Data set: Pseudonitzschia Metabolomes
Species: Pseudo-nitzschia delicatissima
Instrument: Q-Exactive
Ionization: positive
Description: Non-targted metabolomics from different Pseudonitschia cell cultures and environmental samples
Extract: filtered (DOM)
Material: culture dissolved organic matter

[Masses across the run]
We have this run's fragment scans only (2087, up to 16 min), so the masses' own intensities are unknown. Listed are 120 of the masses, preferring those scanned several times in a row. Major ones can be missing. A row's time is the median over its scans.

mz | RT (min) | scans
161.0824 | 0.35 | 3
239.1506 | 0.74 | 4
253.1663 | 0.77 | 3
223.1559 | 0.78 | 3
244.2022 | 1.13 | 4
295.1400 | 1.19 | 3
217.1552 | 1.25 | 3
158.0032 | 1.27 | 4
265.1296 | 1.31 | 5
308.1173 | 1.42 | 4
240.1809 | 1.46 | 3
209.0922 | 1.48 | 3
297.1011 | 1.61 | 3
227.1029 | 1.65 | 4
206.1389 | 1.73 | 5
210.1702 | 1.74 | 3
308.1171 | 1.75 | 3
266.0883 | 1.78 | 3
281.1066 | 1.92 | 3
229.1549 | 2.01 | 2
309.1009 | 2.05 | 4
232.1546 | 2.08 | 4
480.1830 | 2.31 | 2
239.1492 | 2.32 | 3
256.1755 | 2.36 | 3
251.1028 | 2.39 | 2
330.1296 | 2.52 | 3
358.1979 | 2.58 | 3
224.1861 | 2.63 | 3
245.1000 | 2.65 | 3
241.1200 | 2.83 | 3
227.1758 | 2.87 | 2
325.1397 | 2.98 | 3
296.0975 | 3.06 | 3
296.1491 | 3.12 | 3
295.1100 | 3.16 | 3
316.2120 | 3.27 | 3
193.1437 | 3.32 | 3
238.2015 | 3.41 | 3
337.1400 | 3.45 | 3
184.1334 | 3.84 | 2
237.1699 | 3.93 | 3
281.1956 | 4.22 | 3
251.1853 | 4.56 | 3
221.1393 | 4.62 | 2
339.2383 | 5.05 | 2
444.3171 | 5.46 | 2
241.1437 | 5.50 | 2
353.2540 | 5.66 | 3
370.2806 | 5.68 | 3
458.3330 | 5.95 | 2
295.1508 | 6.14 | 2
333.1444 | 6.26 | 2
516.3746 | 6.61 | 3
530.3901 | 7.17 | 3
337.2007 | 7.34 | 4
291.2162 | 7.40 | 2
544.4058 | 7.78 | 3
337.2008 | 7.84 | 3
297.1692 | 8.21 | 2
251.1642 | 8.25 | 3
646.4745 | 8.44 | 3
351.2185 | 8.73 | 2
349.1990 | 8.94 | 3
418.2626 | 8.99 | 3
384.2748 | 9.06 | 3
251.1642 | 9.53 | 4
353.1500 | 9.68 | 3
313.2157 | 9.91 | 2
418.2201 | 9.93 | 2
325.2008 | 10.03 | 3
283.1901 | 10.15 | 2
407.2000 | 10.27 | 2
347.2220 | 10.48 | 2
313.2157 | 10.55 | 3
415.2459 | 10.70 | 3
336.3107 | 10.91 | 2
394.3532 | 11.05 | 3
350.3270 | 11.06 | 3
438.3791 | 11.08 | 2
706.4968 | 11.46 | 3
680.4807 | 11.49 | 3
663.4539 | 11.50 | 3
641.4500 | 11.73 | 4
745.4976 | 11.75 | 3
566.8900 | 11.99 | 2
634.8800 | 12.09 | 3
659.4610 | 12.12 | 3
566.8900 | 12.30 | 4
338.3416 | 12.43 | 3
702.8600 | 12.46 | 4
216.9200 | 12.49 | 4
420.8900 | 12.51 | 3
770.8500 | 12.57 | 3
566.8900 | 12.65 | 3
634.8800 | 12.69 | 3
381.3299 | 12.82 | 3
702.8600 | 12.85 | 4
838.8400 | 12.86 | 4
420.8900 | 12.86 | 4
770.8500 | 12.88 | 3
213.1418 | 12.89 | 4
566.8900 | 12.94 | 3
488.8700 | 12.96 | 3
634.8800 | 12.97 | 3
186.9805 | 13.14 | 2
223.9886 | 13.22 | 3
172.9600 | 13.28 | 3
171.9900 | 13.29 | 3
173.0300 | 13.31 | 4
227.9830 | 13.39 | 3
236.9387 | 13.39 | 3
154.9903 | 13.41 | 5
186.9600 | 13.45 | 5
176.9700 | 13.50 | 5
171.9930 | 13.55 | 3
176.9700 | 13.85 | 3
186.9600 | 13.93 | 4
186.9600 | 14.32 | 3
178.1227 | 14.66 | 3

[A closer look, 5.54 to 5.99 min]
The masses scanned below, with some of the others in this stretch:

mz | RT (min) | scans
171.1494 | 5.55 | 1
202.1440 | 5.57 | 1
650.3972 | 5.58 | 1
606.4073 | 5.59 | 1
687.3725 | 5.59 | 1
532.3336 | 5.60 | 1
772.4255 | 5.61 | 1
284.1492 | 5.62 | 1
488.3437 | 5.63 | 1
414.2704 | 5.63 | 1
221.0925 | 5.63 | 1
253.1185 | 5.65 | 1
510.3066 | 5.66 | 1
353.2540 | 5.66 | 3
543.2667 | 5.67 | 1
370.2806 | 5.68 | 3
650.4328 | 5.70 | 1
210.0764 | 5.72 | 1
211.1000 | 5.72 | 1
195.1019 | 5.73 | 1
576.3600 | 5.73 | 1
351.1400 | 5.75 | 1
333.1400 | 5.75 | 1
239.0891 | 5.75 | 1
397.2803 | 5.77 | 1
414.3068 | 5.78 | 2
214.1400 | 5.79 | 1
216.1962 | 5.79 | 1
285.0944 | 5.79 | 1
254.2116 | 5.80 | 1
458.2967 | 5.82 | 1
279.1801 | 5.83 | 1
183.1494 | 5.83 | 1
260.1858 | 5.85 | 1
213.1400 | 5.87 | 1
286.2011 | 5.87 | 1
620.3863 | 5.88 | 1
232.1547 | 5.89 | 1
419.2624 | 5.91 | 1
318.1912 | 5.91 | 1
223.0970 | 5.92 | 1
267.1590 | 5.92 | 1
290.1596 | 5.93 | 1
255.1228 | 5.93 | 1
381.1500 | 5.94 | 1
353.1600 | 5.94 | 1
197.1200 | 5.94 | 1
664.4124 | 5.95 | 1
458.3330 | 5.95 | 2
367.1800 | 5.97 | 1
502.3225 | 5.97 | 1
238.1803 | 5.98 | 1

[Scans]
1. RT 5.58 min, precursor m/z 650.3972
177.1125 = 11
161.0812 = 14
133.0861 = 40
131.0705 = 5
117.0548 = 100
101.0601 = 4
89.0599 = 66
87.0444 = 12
C28H60NO15+; most likely C28H56O15 as [M+NH4]+. No structure assigned. (p = 0.97). Likely class: Carboxylic acids and derivatives.
Assigned peaks: 87.0444: C4H7O2+ | 89.0599: C4H9O2+ | 101.0601: C5H9O2+ | 117.0548: C5H9O3+ | 131.0705: C6H11O3+ | 133.0861: C6H13O3+ | 161.0812: C7H13O4+ | 177.1125: C8H17O4+

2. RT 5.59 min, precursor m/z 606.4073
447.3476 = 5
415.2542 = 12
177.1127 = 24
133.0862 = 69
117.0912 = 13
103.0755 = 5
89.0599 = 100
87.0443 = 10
C27H60NO13+; most likely C27H56O13 as [M+NH4]+. No structure assigned. (p = 0.97). Likely class: Organooxygen compounds.
Assigned peaks: 87.0443: C4H7O2+ | 89.0599: C4H9O2+ | 103.0755: C5H11O2+ | 117.0912: C6H13O2+ | 133.0862: C6H13O3+ | 177.1127: C8H17O4+ | 415.2542: C18H39O10+

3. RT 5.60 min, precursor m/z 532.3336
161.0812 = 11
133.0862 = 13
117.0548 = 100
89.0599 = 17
C23H50NO12+; most likely C23H46O12 as [M+NH4]+. No structure assigned. (p = 0.98). Likely class: Carboxylic acids and derivatives.
Assigned peaks: 89.0599: C4H9O2+ | 117.0548: C5H9O3+ | 133.0862: C6H13O3+ | 161.0812: C7H13O4+

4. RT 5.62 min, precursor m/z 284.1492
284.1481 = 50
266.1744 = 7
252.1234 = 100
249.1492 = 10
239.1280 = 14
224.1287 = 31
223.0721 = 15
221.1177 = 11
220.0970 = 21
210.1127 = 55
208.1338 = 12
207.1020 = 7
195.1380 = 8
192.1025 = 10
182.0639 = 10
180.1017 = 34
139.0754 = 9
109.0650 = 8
C14H22NO5+; most likely C14H21NO5 as [M+H]+. No structure assigned. (p = 0.82).
Assigned peaks: 109.0650: C7H9O+ | 139.0754: C8H11O2+ | 180.1017: C10H14NO2+ | 192.1025: C11H14NO2+ (C3H8O3 lost) | 195.1380: C12H19O2+ (C2H3NO3 lost) | 207.1020: C12H15O3+ (C2H7NO2 lost) | 208.1338: C12H18NO2+ (C2H4O3 lost) | 210.1127: C11H16NO3+ (C3H6O2 lost) | 220.0970: C12H14NO3+ | 221.1177: C13H17O3+ (CH5NO2 lost) | 224.1287: C12H18NO3+ (C2H4O2 lost) | 239.1280: C13H19O4+ (CH3NO lost) | 252.1234: C13H18NO4+ (CH4O lost) | 284.1481: precursor

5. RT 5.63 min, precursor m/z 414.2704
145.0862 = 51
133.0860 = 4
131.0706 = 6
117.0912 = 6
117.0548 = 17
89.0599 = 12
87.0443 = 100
Ion formula probably C18H40NO9+. (p = 0.63).
Assigned peaks: 87.0443: C4H7O2+ | 89.0599: C4H9O2+ | 117.0548: C5H9O3+ | 117.0912: C6H13O2+ | 131.0706: C6H11O3+ | 133.0860: C6H13O3+ | 145.0862: C7H13O3+

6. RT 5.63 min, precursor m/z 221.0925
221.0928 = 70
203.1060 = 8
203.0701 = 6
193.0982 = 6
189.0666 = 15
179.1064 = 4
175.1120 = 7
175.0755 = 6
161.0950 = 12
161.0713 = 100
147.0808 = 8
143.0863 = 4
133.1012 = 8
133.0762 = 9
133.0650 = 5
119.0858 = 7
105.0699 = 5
C11H13N2O3+; most likely C11H12N2O3 as [M+H]+. No structure assigned. (p = 0.90).
Assigned peaks: 105.0699: C8H9+ | 119.0858: C9H11+ | 133.0650: C9H9O+ (C2H4N2O2 lost) | 133.0762: C8H9N2+ (C3H4O3 lost) | 133.1012: C10H13+ (CN2O3 lost) | 147.0808: C10H11O+ (CH2N2O2 lost) | 161.0713: C9H9N2O+ (C2H4O2 lost) | 189.0666: C10H9N2O2+ (CH4O lost) | 193.0982: C10H13N2O2+ (CO lost) | 221.0928: precursor

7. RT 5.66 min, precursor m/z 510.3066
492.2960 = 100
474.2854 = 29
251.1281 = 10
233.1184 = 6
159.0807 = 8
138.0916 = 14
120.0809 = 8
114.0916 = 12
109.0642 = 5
Ion formula C27H44NO8+; adduct and structure open. (p = 1.00).
Assigned peaks: 109.0642: C7H9O+ | 114.0916: C6H12NO+ | 120.0809: C8H10N+ | 138.0916: C8H12NO+ | 159.0807: C11H11O+ | 233.1184: C14H17O3+ | 251.1281: C14H19O4+ | 474.2854: C27H40NO6+ (2 H2O lost) | 492.2960: C27H42NO7+ (H2O lost)

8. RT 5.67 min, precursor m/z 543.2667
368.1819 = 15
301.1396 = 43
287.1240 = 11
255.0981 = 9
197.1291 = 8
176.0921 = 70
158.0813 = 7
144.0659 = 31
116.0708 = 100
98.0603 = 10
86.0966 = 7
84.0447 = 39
Low-mass fragments fit 158.0813 C7H12NO3+, 144.0659 C6H10NO3+, 116.0708 C5H10NO2+, 98.0603 C5H8NO+, 86.0966 C5H12N+, 84.0447 C4H6NO+. Tentative formulas, best first: C24H39N4O10+ 0.15. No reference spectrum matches.

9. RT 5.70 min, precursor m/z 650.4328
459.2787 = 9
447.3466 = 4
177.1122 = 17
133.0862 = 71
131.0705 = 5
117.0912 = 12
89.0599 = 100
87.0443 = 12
C29H64NO14+; most likely C29H60O14 as [M+NH4]+. No structure assigned. (p = 0.90).
Assigned peaks: 87.0443: C4H7O2+ | 89.0599: C4H9O2+ | 117.0912: C6H13O2+ | 131.0705: C6H11O3+ | 133.0862: C6H13O3+ | 177.1122: C8H17O4+ | 459.2787: C20H43O11+

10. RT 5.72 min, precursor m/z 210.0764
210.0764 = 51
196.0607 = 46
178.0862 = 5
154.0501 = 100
C10H12NO4+; most likely C10H11NO4 as [M+H]+. No structure assigned. (p = 0.78).
Assigned peaks: 154.0501: C7H8NO3+ (C3H4O lost) | 196.0607: C9H10NO4+ (CH2 lost) | 210.0764: precursor

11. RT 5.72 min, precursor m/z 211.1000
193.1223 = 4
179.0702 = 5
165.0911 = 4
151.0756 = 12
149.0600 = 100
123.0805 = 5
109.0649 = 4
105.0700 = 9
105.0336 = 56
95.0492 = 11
Low-mass fragments fit 105.0700 C8H9+. No formula scored well. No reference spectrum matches.

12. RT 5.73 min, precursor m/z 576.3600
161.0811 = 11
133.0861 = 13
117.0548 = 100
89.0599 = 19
C25H54NO13+; most likely C25H50O13 as [M+NH4]+. No structure assigned. (p = 0.98). Likely class: Carboxylic acids and derivatives.
Ranked candidates for C25H50O13 [M+NH4]+: CCOCCOCCOCCOCCOCCOCCOCCOCCOCCOCCOCC(=O)OC, p=0.29 | CCOC(=O)CCOCCOCCOCCOCCOCCOCCOCCOCCOCCOCCO, p=0.06 | something else, p=0.65
Assigned peaks: 89.0599: C4H9O2+ | 117.0548: C5H9O3+ | 133.0861: C6H13O3+ | 161.0811: C7H13O4+

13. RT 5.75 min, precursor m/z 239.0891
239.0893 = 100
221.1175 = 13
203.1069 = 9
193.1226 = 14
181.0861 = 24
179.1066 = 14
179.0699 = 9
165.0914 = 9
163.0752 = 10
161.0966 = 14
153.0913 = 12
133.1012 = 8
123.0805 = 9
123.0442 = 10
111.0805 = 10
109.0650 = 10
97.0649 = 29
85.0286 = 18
C10H16NaO5+; most likely C10H16O5 as [M+Na]+. No structure assigned. (p = 0.78).
Assigned peaks: 85.0286: C4H5O2+ | 97.0649: C6H9O+ | 109.0650: C7H9O+ | 111.0805: C7H11O+ | 123.0442: C7H7O2+ | 123.0805: C8H11O+ | 153.0913: C9H13O2+ (CH3NaO3 lost) | 163.0752: C10H11O2+ | 165.0914: C10H13O2+ | 179.0699: C10H11O3+ | 181.0861: C10H13O3+ | 239.0893: precursor

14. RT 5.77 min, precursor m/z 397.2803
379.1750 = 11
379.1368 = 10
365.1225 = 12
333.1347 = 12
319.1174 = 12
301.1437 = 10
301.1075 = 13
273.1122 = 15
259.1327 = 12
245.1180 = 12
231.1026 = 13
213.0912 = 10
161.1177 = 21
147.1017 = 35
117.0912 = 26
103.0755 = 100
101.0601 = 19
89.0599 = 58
C19H41O8+; most likely C19H40O8 as [M+H]+. No structure assigned. (p = 0.85). Likely class: Organooxygen compounds.
Assigned peaks: 89.0599: C4H9O2+ | 101.0601: C5H9O2+ | 103.0755: C5H11O2+ | 117.0912: C6H13O2+ | 147.1017: C7H15O3+ | 161.1177: C8H17O3+

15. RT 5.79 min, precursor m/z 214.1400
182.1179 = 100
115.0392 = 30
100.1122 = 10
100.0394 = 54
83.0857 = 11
Low-mass fragments fit 100.1122 C6H14N+. No formula scored well. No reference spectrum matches.

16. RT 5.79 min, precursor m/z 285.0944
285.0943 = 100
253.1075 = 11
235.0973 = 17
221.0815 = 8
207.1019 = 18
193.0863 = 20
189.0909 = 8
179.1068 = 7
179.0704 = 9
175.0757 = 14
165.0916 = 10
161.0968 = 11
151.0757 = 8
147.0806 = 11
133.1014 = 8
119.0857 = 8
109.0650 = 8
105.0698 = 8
Low-mass fragments fit 133.1014 C10H13+, 119.0857 C9H11+, 109.0650 C7H9O+, 105.0698 C8H9+. No formula scored well. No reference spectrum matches.

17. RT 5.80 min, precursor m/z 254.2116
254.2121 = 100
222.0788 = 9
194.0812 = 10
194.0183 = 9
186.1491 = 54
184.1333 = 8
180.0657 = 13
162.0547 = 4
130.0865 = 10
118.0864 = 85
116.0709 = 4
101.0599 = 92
Ion formula C15H28NO2+; adduct and structure open. (p = 1.00).
Assigned peaks: 101.0599: C5H9O2+ | 116.0709: C5H10NO2+ | 118.0864: C5H12NO2+ | 130.0865: C6H12NO2+ | 184.1333: C10H18NO2+ (C5H10 lost) | 186.1491: C10H20NO2+ (C5H8 lost) | 254.2121: precursor

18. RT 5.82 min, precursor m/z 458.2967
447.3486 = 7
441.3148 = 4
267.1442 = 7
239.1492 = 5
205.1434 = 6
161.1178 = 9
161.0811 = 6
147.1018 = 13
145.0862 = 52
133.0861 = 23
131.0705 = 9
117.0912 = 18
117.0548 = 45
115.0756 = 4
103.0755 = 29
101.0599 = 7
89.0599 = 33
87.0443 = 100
C20H44NO10+; most likely C20H40O10 as [M+NH4]+. No structure assigned. A better scan would help confirm this. (p = 0.73).
Assigned peaks: 87.0443: C4H7O2+ | 89.0599: C4H9O2+ | 101.0599: C5H9O2+ | 103.0755: C5H11O2+ | 115.0756: C6H11O2+ | 117.0548: C5H9O3+ | 117.0912: C6H13O2+ | 131.0705: C6H11O3+ | 133.0861: C6H13O3+ | 145.0862: C7H13O3+ | 147.1018: C7H15O3+ | 161.0811: C7H13O4+ | 161.1178: C8H17O3+ | 205.1434: C10H21O4+ | 239.1492: C10H23O6+ | 267.1442: C11H23O7+

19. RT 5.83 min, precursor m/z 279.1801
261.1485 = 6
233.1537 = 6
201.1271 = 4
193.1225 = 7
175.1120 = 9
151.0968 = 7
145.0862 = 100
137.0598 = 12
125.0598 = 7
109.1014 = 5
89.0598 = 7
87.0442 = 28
C13H27O6+; most likely C13H26O6 as [M+H]+. No structure assigned. (p = 0.84).
Assigned peaks: 87.0442: C4H7O2+ | 89.0598: C4H9O2+ | 109.1014: C8H13+ | 125.0598: C7H9O2+ | 137.0598: C8H9O2+ | 145.0862: C7H13O3+ | 151.0968: C6H15O4+ | 175.1120: C12H15O+ | 193.1225: C12H17O2+

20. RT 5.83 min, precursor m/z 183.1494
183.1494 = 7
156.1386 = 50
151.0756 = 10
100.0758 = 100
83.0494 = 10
C10H19N2O+; most likely C10H18N2O as [M+H]+. No structure assigned. (p = 0.93).
Assigned peaks: 83.0494: C5H7O+ | 100.0758: C5H10NO+ (C5H9N lost) | 156.1386: C9H18NO+ (HCN lost) | 183.1494: precursor

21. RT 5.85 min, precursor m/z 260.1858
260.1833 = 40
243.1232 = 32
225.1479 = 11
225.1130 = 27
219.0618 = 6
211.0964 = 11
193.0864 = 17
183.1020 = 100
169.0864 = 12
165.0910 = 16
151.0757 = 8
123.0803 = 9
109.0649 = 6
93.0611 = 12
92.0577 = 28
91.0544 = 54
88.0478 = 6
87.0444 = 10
Ion formula probably C13H26NO4+. (p = 0.77).
Assigned peaks: 87.0444: C4H7O2+ | 91.0544: C7H7+ | 109.0649: C7H9O+ | 123.0803: C8H11O+ | 165.0910: C10H13O2+ | 183.1020: C10H15O3+ | 225.1479: C13H21O3+ (H2O + NH3 lost) | 260.1833: precursor

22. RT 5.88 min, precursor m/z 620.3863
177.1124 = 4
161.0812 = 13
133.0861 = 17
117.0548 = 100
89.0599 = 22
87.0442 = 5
C27H58NO14+; most likely C27H54O14 as [M+NH4]+. No structure assigned. (p = 0.99). Likely class: Carboxylic acids and derivatives.
Ranked candidates for C27H54O14 [M+NH4]+: CCOCCOCCOCCOCCOCCOCCOCCOCCOCCOCCOCCOCC(=O)OC, p=0.42 | something else, p=0.58
Assigned peaks: 87.0442: C4H7O2+ | 89.0599: C4H9O2+ | 117.0548: C5H9O3+ | 133.0861: C6H13O3+ | 161.0812: C7H13O4+ | 177.1124: C8H17O4+

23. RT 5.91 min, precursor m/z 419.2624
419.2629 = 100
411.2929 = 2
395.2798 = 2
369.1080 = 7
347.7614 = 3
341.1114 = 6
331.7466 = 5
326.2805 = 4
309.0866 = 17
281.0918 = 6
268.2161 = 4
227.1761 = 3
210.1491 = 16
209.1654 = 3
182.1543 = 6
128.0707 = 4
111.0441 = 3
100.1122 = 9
Ion formula C19H40NaO8+; adduct and structure open. Another ion of the same compound would help confirm this.

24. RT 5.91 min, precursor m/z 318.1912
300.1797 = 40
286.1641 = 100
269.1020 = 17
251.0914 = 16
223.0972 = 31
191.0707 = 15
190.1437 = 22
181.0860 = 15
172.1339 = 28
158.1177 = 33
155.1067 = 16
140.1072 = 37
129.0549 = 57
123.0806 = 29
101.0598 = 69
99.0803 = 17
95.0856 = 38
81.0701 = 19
Ion formula probably C15H28NO6+. (p = 0.86).
Assigned peaks: 81.0701: C6H9+ | 95.0856: C7H11+ | 99.0803: C6H11O+ | 101.0598: C5H9O2+ | 123.0806: C8H11O+ | 129.0549: C6H9O3+ | 140.1072: C8H14NO+ | 155.1067: C9H15O2+ | 158.1177: C8H16NO2+ | 172.1339: C9H18NO2+ | 190.1437: C9H20NO3+ | 223.0972: C12H15O4+ | 286.1641: C14H24NO5+ (CH4O lost) | 300.1797: C15H26NO5+ (H2O lost)

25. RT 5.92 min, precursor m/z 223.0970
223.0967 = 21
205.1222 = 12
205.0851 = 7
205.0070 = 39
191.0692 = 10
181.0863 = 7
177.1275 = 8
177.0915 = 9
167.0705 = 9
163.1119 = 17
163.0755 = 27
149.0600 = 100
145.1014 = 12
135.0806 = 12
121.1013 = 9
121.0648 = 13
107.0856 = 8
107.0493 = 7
Ion formula C12H15O4+; adduct and structure open. (p = 1.00).
Assigned peaks: 107.0493: C7H7O+ | 107.0856: C8H11+ | 121.0648: C8H9O+ | 121.1013: C9H13+ | 135.0806: C9H11O+ (C3H4O3 lost) | 145.1014: C11H13+ (CH2O4 lost) | 149.0600: C9H9O2+ (C3H6O2 lost) | 163.0755: C10H11O2+ (C2H4O2 lost) | 167.0705: C9H11O3+ (C3H4O lost) | 177.0915: C11H13O2+ (CH2O2 lost) | 181.0863: C10H13O3+ (C2H2O lost) | 223.0967: precursor

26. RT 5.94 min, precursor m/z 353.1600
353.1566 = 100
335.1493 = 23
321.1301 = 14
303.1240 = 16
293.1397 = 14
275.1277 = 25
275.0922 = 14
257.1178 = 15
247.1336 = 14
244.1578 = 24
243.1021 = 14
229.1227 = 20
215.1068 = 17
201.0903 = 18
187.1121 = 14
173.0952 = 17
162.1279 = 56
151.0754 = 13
Losses from the precursor: H2O to 335.1493, C2H4O2 to 293.1397. Low-mass fragments fit 162.1279 C11H16N+. Tentative formulas, best first: C19H21N4O3+ 0.11. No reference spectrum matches.

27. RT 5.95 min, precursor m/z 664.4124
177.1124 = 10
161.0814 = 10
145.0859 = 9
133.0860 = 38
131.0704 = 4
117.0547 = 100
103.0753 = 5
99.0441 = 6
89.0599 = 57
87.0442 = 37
C29H62NO15+; most likely C29H58O15 as [M+NH4]+. No structure assigned. (p = 0.96).
Ranked candidates for C29H58O15 [M+NH4]+: CCOCCOCCOCCOCCOCCOCCOCCOCCOCCOCCOCCOCCOCC(=O)OC, p=0.17 | CCOC(=O)CCOCCOCCOCCOCCOCCOCCOCCOCCOCCOCCOCCOCCO, p=0.05 | something else, p=0.78
Assigned peaks: 87.0442: C4H7O2+ | 89.0599: C4H9O2+ | 99.0441: C5H7O2+ | 103.0753: C5H11O2+ | 117.0547: C5H9O3+ | 131.0704: C6H11O3+ | 133.0860: C6H13O3+ | 145.0859: C7H13O3+ | 161.0814: C7H13O4+ | 177.1124: C8H17O4+

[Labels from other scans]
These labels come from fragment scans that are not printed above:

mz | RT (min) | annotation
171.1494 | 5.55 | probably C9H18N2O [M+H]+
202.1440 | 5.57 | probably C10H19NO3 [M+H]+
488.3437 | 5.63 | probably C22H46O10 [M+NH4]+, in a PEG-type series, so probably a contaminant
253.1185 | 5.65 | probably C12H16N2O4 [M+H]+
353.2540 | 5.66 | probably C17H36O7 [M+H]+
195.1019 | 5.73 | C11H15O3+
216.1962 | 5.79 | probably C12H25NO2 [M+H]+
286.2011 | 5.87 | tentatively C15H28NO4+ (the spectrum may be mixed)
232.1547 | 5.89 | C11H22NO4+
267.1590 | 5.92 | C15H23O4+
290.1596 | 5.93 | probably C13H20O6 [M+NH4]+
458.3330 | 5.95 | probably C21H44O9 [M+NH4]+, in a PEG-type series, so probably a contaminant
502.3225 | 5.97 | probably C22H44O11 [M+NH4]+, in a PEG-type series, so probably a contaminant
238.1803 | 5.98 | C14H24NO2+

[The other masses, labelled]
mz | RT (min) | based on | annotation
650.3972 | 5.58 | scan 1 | probably C28H56O15 [M+NH4]+, in a PEG-type series, so probably a contaminant
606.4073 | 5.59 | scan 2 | probably C27H56O13 [M+NH4]+, in a PEG-type series, so probably a contaminant
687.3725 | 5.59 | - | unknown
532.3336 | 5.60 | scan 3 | probably C23H46O12 [M+NH4]+, in a PEG-type series, so probably a contaminant
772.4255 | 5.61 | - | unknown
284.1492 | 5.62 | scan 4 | probably C14H21NO5 [M+H]+
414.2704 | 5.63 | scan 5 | tentatively C18H40NO9+, in a PEG-type series, so probably a contaminant
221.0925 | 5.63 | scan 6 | probably C11H12N2O3 [M+H]+
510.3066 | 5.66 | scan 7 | C27H44NO8+
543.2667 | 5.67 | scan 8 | unknown
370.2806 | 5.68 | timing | probably [M+NH4]+ of the molecule that gives 353.2540 (C17H36O7)
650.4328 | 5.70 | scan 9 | probably C29H60O14 [M+NH4]+, in a PEG-type series, so probably a contaminant
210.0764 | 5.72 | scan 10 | probably C10H11NO4 [M+H]+
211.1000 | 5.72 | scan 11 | unknown
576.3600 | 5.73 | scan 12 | probably C25H50O13 [M+NH4]+, in a PEG-type series, so probably a contaminant
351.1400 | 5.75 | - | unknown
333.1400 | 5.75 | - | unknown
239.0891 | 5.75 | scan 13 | probably C10H16O5 [M+Na]+
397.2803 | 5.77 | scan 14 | probably C19H40O8 [M+H]+
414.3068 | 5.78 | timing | probably [M+NH4]+ of the molecule that gives 397.2803 (C19H40O8)
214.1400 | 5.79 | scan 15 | unknown
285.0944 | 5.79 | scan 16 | unknown
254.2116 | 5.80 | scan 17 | C15H28NO2+
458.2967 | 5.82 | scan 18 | probably C20H40O10 [M+NH4]+, in a PEG-type series, so probably a contaminant
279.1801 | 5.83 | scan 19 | probably C13H26O6 [M+H]+
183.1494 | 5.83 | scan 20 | probably C10H18N2O [M+H]+
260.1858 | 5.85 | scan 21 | tentatively C13H26NO4+
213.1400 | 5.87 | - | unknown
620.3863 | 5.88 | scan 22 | probably C27H54O14 [M+NH4]+, in a PEG-type series, so probably a contaminant
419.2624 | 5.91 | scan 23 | probably C19H40NaO8+
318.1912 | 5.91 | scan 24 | tentatively C15H28NO6+
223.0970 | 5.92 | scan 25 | C12H15O4+
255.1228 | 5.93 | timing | probably [M+H-H2O]+ of the molecule that gives 290.1596 (C13H20O6)
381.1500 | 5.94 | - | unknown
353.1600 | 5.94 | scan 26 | unknown
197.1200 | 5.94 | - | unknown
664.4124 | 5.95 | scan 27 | probably C29H58O15 [M+NH4]+, in a PEG-type series, so probably a contaminant
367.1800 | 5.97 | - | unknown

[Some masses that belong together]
- At 5.66 min, 2 masses probably come from one molecule, C17H36O7: 353.2540 [M+H]+ and 370.2806 [M+NH4]+.
- At 5.77 min, 2 masses probably come from one molecule, C19H40O8: 397.2803 [M+H]+ and 414.3068 [M+NH4]+.
- At 5.93 min, 2 masses probably come from one molecule, C13H20O6: 290.1596 [M+NH4]+ and 255.1228 [M+H-H2O]+.